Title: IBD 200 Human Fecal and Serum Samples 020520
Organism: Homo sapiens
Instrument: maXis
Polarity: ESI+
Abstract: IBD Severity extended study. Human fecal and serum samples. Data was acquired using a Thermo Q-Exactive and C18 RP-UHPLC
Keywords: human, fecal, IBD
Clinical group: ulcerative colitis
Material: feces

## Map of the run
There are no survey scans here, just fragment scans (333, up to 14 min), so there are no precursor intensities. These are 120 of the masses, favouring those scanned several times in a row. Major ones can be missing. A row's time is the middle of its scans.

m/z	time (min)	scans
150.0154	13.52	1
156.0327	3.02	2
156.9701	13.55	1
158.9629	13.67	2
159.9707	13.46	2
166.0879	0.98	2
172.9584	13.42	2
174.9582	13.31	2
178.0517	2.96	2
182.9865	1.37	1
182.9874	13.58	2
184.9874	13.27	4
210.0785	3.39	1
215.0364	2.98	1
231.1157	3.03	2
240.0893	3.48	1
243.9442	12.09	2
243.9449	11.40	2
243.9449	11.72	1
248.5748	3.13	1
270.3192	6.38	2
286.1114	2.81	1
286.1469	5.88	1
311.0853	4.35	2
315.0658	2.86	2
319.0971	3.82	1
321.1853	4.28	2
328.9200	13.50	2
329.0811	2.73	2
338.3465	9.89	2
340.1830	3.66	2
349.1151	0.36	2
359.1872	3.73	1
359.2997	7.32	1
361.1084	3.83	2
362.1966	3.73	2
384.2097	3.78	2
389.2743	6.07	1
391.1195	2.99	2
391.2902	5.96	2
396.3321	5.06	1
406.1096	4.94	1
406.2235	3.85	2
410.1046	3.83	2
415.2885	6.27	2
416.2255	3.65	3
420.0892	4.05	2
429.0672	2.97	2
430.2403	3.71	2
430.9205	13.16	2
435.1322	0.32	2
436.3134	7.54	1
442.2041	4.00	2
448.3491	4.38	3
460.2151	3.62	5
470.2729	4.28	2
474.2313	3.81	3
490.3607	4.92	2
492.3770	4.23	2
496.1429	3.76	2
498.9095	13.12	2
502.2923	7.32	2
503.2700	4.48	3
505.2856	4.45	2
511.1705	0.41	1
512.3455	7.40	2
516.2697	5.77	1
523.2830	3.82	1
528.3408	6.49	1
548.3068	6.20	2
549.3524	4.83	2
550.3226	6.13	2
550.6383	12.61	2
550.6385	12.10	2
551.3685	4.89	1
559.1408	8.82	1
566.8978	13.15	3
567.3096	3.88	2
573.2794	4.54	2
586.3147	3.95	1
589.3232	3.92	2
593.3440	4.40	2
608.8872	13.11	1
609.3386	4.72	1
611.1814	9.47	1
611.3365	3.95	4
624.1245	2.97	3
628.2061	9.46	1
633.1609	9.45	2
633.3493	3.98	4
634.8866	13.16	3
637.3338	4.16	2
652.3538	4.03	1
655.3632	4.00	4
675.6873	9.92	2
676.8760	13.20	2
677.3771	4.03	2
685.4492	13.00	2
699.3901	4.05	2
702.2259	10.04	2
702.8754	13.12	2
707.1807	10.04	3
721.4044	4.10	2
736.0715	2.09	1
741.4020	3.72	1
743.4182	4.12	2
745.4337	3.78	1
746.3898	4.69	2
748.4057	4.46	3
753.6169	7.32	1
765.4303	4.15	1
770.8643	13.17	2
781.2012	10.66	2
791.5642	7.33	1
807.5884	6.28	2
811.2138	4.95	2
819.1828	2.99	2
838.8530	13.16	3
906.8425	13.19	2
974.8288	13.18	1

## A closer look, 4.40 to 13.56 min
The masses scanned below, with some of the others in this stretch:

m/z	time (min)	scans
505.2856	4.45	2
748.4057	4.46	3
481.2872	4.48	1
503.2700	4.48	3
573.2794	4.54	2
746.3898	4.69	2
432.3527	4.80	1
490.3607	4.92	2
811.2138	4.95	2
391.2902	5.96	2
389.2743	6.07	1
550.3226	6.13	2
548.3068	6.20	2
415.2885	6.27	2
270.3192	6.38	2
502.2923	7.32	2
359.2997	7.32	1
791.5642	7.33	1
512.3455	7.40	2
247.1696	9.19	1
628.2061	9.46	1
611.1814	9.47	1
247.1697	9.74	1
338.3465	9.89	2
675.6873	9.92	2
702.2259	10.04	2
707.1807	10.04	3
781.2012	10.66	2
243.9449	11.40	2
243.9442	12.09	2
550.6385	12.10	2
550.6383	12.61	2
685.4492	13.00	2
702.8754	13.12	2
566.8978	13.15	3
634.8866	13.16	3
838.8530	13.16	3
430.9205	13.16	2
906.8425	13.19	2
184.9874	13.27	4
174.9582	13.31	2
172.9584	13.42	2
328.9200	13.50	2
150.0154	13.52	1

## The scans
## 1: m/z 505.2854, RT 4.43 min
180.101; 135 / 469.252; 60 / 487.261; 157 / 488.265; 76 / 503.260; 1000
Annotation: Tentative composition C26H42NaO8+.

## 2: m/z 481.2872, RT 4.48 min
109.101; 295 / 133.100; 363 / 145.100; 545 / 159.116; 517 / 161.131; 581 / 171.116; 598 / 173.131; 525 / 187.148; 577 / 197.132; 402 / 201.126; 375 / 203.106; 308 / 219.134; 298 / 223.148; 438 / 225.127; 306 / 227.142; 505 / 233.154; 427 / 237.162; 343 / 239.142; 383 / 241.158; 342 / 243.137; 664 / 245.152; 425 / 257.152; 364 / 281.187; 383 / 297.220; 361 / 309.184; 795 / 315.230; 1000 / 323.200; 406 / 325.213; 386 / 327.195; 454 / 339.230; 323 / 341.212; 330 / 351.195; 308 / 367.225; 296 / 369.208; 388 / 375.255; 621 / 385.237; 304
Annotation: Tentative composition C26H41O8+. Confidence 0.76.
Fragment ions:
  109.101 = C8H13+
  133.100 = C10H13+
  145.100 = C11H13+
  159.116 = C12H15+
  161.131 = C12H17+
  171.116 = C13H15+
  173.131 = C13H17+
  187.148 = C14H19+
  197.132 = C15H17+
  201.126 = C14H17O+
  203.106 = C13H15O2+
  223.148 = C17H19+
  225.127 = C16H17O+
  227.142 = C16H19O+
  233.154 = C15H21O2+
  237.162 = C18H21+
  239.142 = C17H19O+
  241.158 = C17H21O+
  243.137 = C16H19O2+
  245.152 = C16H21O2+
  257.152 = C17H21O2+
  297.220 = C21H29O+
  315.230 = C21H31O2+
  339.230 = C23H31O2+
  351.195 = C23H27O3+
  367.225 = C24H31O3+
  369.208 = C23H29O4+
  375.255 = C23H35O4+
  385.237 = C24H33O4+

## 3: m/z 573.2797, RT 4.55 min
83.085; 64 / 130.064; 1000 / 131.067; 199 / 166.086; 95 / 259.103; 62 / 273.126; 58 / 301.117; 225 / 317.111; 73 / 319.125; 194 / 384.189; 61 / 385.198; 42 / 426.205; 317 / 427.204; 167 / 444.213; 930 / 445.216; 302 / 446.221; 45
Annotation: Tentative composition C32H37N4O6+. Confidence 0.61.
Fragment ions:
  83.085 = C6H11+
  130.064 = C9H8N+
  166.086 = C9H12NO2+
  259.103 = C9H15N4O5+
  317.111 = C16H17N2O5+
  384.189 = C21H26N3O4+

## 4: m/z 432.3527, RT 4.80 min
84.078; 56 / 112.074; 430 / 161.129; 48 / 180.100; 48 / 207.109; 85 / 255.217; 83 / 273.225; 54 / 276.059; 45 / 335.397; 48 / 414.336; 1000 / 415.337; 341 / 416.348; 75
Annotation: Tentatively CC1CNC2C(C)C3C(CC4C5CCC6CC(O)CCC6(C)C5CCC43C)OC2(O)C1 or a related isomer (C27H45NO3, [M+H]+). Confidence 0.51. Class: Steroids and steroid derivatives.
Fragment ions:
  112.074 = C6H10NO+
  414.336 = C27H44NO2+
Chance of each structure for C27H45NO3 [M+H]+:
  CC1CNC2C(C)C3C(CC4C5CCC6CC(O)CCC6(C)C5CCC43C)OC2(O)C1 0.35
  CC1CNC2(CC1O)OC1CC3C4CCC5CC(O)CCC5(C)C4CCC3(C)C1C2C 0.06
  Peimine, CC1CCC2N(C1)CC1C3CC4C(CC(O)C5CC(O)CCC54C)C3CCC1C2(C)O 0.03
  something else 0.56

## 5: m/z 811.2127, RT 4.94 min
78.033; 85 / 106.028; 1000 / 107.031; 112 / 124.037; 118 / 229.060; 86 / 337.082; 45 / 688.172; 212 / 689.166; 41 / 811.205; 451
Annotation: Likely inositol hexanicotinate, O=C(OC1C(OC(=O)c2cccnc2)C(OC(=O)c2cccnc2)C(OC(=O)c2cccnc2)C(OC(=O)c2cccnc2)C1OC(=O)c1cccnc1)c1cccnc1 (C42H30N6O12, [M+H]+). Confidence 0.81. Class: Carboxylic acids and derivatives.
Fragment ions:
  78.033 = C5H4N+ (*c1cccnc1)
  106.028 = C6H4NO+ (*C(=O)c1cccnc1)
  229.060 = C12H9N2O3+
  811.205 = C42H31N6O12+ precursor
Chance of each structure for C42H30N6O12 [M+H]+:
  inositol hexanicotinate, O=C(OC1C(OC(=O)c2cccnc2)C(OC(=O)c2cccnc2)C(OC(=O)c2cccnc2)C(OC(=O)c2cccnc2)C1OC(=O)c1cccnc1)c1cccnc1 0.81
  something else 0.19

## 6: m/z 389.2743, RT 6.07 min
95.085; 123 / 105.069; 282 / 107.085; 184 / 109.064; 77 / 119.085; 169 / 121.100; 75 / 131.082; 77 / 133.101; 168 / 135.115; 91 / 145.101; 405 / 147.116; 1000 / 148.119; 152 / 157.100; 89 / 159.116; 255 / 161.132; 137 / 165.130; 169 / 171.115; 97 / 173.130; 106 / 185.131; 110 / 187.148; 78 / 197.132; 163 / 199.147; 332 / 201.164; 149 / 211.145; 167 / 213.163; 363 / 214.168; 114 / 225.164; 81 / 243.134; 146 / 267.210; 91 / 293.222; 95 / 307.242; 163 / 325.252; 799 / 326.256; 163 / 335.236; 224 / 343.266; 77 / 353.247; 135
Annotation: [M+H]+ of C24H36O4; best candidate, uncertain: 3,12-Diketocholanic acid, CC(CCC(=O)O)C1CCC2C3CCC4CC(=O)CCC4(C)C3CC(=O)C12C. Confidence 0.67. Class: Steroids and steroid derivatives.
Fragment ions:
  95.085 = C7H11+
  105.069 = C8H9+
  107.085 = C8H11+
  109.064 = C7H9O+
  119.085 = C9H11+
  121.100 = C9H13+
  133.101 = C10H13+
  135.115 = C10H15+
  145.101 = C11H13+
  147.116 = C11H15+
  157.100 = C12H13+
  159.116 = C12H15+
  161.132 = C12H17+
  171.115 = C13H15+
  185.131 = C14H17+
  187.148 = C14H19+
  197.132 = C15H17+
  199.147 = C15H19+
  201.164 = C15H21+
  213.163 = C16H21+
  225.164 = C17H21+
  267.210 = C20H27+
  307.242 = C23H31+
  325.252 = C23H33O+
  335.236 = C24H31O+
  343.266 = C23H35O2+
  353.247 = C24H33O2+
Chance of each structure for C24H36O4 [M+H]+:
  3,12-Diketocholanic acid, CC(CCC(=O)O)C1CCC2C3CCC4CC(=O)CCC4(C)C3CC(=O)C12C 0.67
  7,12-Dioxo-5beta-cholan-24-oic acid, CC(CCC(=O)O)C1CCC2C3C(=O)CC4CCCCC4(C)C3CC(=O)C12C 0.03
  something else 0.30

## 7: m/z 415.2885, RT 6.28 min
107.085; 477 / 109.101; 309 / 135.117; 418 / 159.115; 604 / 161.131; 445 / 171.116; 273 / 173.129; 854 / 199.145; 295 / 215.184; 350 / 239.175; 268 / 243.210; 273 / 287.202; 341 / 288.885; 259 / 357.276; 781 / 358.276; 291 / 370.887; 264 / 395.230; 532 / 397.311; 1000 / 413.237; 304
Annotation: Tentative composition C26H39O4+. May be an in-source fragment.

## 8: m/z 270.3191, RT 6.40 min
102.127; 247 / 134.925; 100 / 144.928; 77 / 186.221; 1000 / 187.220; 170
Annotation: Tentative composition C18H40N+. Confidence 0.80.
Fragment ions:
  102.127 = C6H16N+
  186.221 = C12H28N+

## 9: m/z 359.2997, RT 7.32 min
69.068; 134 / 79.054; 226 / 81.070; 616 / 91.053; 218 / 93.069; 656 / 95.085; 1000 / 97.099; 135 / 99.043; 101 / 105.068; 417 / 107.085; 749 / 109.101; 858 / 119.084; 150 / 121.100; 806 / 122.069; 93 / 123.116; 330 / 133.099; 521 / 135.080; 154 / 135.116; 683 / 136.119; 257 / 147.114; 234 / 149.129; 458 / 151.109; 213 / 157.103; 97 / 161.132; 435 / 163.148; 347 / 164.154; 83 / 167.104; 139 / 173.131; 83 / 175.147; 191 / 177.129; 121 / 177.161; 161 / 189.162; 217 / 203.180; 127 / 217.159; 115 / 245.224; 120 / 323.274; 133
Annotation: Tentative composition C24H39O2+. Confidence 0.80.
Fragment ions:
  69.068 = C5H9+
  79.054 = C6H7+
  81.070 = C6H9+
  91.053 = C7H7+
  93.069 = C7H9+
  95.085 = C7H11+
  97.099 = C7H13+
  99.043 = C5H7O2+
  105.068 = C8H9+
  107.085 = C8H11+
  109.101 = C8H13+
  119.084 = C9H11+
  121.100 = C9H13+
  123.116 = C9H15+
  133.099 = C10H13+
  135.080 = C9H11O+
  135.116 = C10H15+
  157.103 = C12H13+
  161.132 = C12H17+
  163.148 = C12H19+
  173.131 = C13H17+
  175.147 = C13H19+
  177.129 = C12H17O+
  189.162 = C14H21+
  203.180 = C15H23+
  217.159 = C15H21O+
  245.224 = C18H29+
  323.274 = C24H35+

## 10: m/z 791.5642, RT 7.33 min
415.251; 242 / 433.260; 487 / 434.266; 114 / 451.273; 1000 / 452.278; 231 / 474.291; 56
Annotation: Tentative composition C48H80KO6+. Another ion of the same compound would help confirm this.

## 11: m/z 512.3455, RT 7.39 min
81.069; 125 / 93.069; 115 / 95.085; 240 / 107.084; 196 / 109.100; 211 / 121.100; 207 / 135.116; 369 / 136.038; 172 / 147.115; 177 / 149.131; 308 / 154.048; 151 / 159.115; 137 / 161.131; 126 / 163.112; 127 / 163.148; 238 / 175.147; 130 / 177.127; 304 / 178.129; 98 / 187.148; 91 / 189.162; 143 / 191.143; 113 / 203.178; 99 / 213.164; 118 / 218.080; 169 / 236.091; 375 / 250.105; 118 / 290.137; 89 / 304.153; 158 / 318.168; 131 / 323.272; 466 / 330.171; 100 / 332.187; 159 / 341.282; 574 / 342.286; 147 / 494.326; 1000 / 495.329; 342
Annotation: Tentative composition C25H46N5O6+. The call may need more than this one scan. Confidence 0.58.
Fragment ions:
  81.069 = C6H9+
  93.069 = C7H9+
  95.085 = C7H11+
  107.084 = C8H11+
  109.100 = C8H13+
  121.100 = C9H13+
  135.116 = C10H15+
  136.038 = C7H6NO2+
  147.115 = C6H15N2O2+
  149.131 = C11H17+
  159.115 = C12H15+
  161.131 = C12H17+
  163.112 = C11H15O+
  163.148 = C12H19+
  175.147 = C13H19+
  177.127 = C12H17O+
  187.148 = C14H19+
  189.162 = C14H21+
  191.143 = C13H19O+
  203.178 = C15H23+
  213.164 = C16H21+
  218.080 = C12H12NO3+
  290.137 = C11H20N3O6+
  304.153 = C12H22N3O6+
  318.168 = C13H24N3O6+

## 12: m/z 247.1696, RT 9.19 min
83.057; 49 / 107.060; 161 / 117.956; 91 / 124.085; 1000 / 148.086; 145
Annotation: Tentative composition C12H19N6+. Confidence 0.74.
Fragment ions:
  107.060 = C6H7N2+
  124.085 = C6H10N3+
  148.086 = C8H10N3+

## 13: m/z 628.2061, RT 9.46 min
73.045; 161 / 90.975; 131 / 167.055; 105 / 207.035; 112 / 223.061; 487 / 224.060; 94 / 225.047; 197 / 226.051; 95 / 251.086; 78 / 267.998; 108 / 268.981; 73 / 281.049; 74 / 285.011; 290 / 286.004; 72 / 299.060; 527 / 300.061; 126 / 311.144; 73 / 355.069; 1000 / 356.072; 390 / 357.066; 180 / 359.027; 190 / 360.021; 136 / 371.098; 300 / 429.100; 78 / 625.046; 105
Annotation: Likely siloxane background ion. Confidence 0.95.

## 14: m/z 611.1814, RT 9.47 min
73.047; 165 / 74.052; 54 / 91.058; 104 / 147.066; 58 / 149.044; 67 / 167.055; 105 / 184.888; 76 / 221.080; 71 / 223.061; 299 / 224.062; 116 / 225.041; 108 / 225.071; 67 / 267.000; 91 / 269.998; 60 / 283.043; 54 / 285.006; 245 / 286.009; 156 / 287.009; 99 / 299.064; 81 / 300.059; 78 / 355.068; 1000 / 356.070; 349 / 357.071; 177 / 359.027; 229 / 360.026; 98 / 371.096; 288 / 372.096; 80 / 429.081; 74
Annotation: Likely siloxane background ion. Confidence 0.95.

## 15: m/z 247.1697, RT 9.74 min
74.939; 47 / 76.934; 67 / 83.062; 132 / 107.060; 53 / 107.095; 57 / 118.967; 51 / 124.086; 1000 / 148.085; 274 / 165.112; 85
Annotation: Tentative composition C12H19N6+. Confidence 0.74.
Fragment ions:
  107.060 = C6H7N2+
  124.086 = C6H10N3+
  165.112 = C8H13N4+

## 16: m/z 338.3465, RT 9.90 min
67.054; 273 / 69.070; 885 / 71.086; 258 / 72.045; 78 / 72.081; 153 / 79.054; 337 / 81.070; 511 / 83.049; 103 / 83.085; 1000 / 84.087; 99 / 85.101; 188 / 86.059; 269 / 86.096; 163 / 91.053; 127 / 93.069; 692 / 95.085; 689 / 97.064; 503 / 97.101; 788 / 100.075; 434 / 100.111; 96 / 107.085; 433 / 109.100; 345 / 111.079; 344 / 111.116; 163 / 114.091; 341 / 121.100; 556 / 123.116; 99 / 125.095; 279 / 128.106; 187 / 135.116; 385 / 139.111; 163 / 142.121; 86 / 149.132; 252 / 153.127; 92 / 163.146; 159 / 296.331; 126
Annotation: C22H44NO+; most likely C22H43NO as [M+H]+. No structure assigned. Confidence 0.72.
Fragment ions:
  67.054 = C5H7+
  69.070 = C5H9+
  71.086 = C5H11+
  72.045 = C3H6NO+
  72.081 = C4H10N+
  79.054 = C6H7+
  81.070 = C6H9+
  83.049 = C5H7O+
  83.085 = C6H11+
  85.101 = C6H13+
  86.059 = C4H8NO+
  86.096 = C5H12N+
  91.053 = C7H7+
  93.069 = C7H9+
  95.085 = C7H11+
  97.064 = C6H9O+
  97.101 = C7H13+
  100.075 = C5H10NO+
  100.111 = C6H14N+
  107.085 = C8H11+
  109.100 = C8H13+
  111.079 = C7H11O+
  111.116 = C8H15+
  114.091 = C6H12NO+
  121.100 = C9H13+
  123.116 = C9H15+
  125.095 = C8H13O+
  128.106 = C7H14NO+
  135.116 = C10H15+
  139.111 = C9H15O+
  142.121 = C8H16NO+
  149.132 = C11H17+
  153.127 = C10H17O+
  163.146 = C12H19+
  296.331 = C20H42N+

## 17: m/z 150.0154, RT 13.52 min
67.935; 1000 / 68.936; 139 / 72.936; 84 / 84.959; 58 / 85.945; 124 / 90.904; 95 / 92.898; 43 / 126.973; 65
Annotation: Likely inorganic or metal-containing ion. Confidence 0.80.

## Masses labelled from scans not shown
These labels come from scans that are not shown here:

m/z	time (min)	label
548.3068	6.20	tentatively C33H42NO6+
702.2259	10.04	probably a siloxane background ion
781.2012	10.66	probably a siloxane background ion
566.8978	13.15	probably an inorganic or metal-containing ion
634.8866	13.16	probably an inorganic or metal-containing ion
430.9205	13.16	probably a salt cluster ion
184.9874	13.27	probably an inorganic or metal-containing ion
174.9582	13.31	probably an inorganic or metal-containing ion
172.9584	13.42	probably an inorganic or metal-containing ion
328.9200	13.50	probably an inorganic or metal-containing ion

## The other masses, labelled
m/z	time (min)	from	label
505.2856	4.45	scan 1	tentatively C26H42NaO8+
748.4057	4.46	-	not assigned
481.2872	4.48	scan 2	tentatively C26H41O8+
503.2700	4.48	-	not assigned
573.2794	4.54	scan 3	tentatively C32H37N4O6+
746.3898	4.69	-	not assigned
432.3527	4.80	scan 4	tentatively CC1CNC2C(C)C3C(CC4C5CCC6CC(O)CCC6(C)C5CCC43C)OC2(O)C1 or an isomer, C27H45NO3 [M+H]+
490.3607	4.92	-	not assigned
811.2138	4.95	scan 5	likely inositol hexanicotinate, C42H30N6O12 [M+H]+
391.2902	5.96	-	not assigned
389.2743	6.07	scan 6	tentatively 3,12-Diketocholanic acid, C24H36O4 [M+H]+
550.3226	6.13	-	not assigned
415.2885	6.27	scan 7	tentatively C26H39O4+
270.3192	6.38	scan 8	tentatively C18H40N+
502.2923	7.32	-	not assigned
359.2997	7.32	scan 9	tentatively C24H39O2+
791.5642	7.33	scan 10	tentatively C48H80KO6+
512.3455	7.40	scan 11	tentatively C25H46N5O6+
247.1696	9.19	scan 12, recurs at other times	tentatively C12H19N6+ (perhaps background, or a peak's tail)
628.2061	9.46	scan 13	probably a siloxane background ion
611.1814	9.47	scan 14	probably a siloxane background ion
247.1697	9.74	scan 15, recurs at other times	tentatively C12H19N6+ (perhaps background, or a peak's tail)
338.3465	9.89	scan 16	probably C22H43NO [M+H]+
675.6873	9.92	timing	probably [2M+H]+ of the molecule that gives 338.3465 (C22H43NO)
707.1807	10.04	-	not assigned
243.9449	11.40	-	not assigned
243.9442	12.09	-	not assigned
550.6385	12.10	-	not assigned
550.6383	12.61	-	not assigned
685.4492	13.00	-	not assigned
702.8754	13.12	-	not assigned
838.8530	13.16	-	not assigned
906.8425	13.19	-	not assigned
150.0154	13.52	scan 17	probably an inorganic or metal-containing ion

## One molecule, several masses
- At 9.89 min, 2 masses probably come from one molecule, C22H43NO: 338.3465 [M+H]+ and 675.6873 [2M+H]+.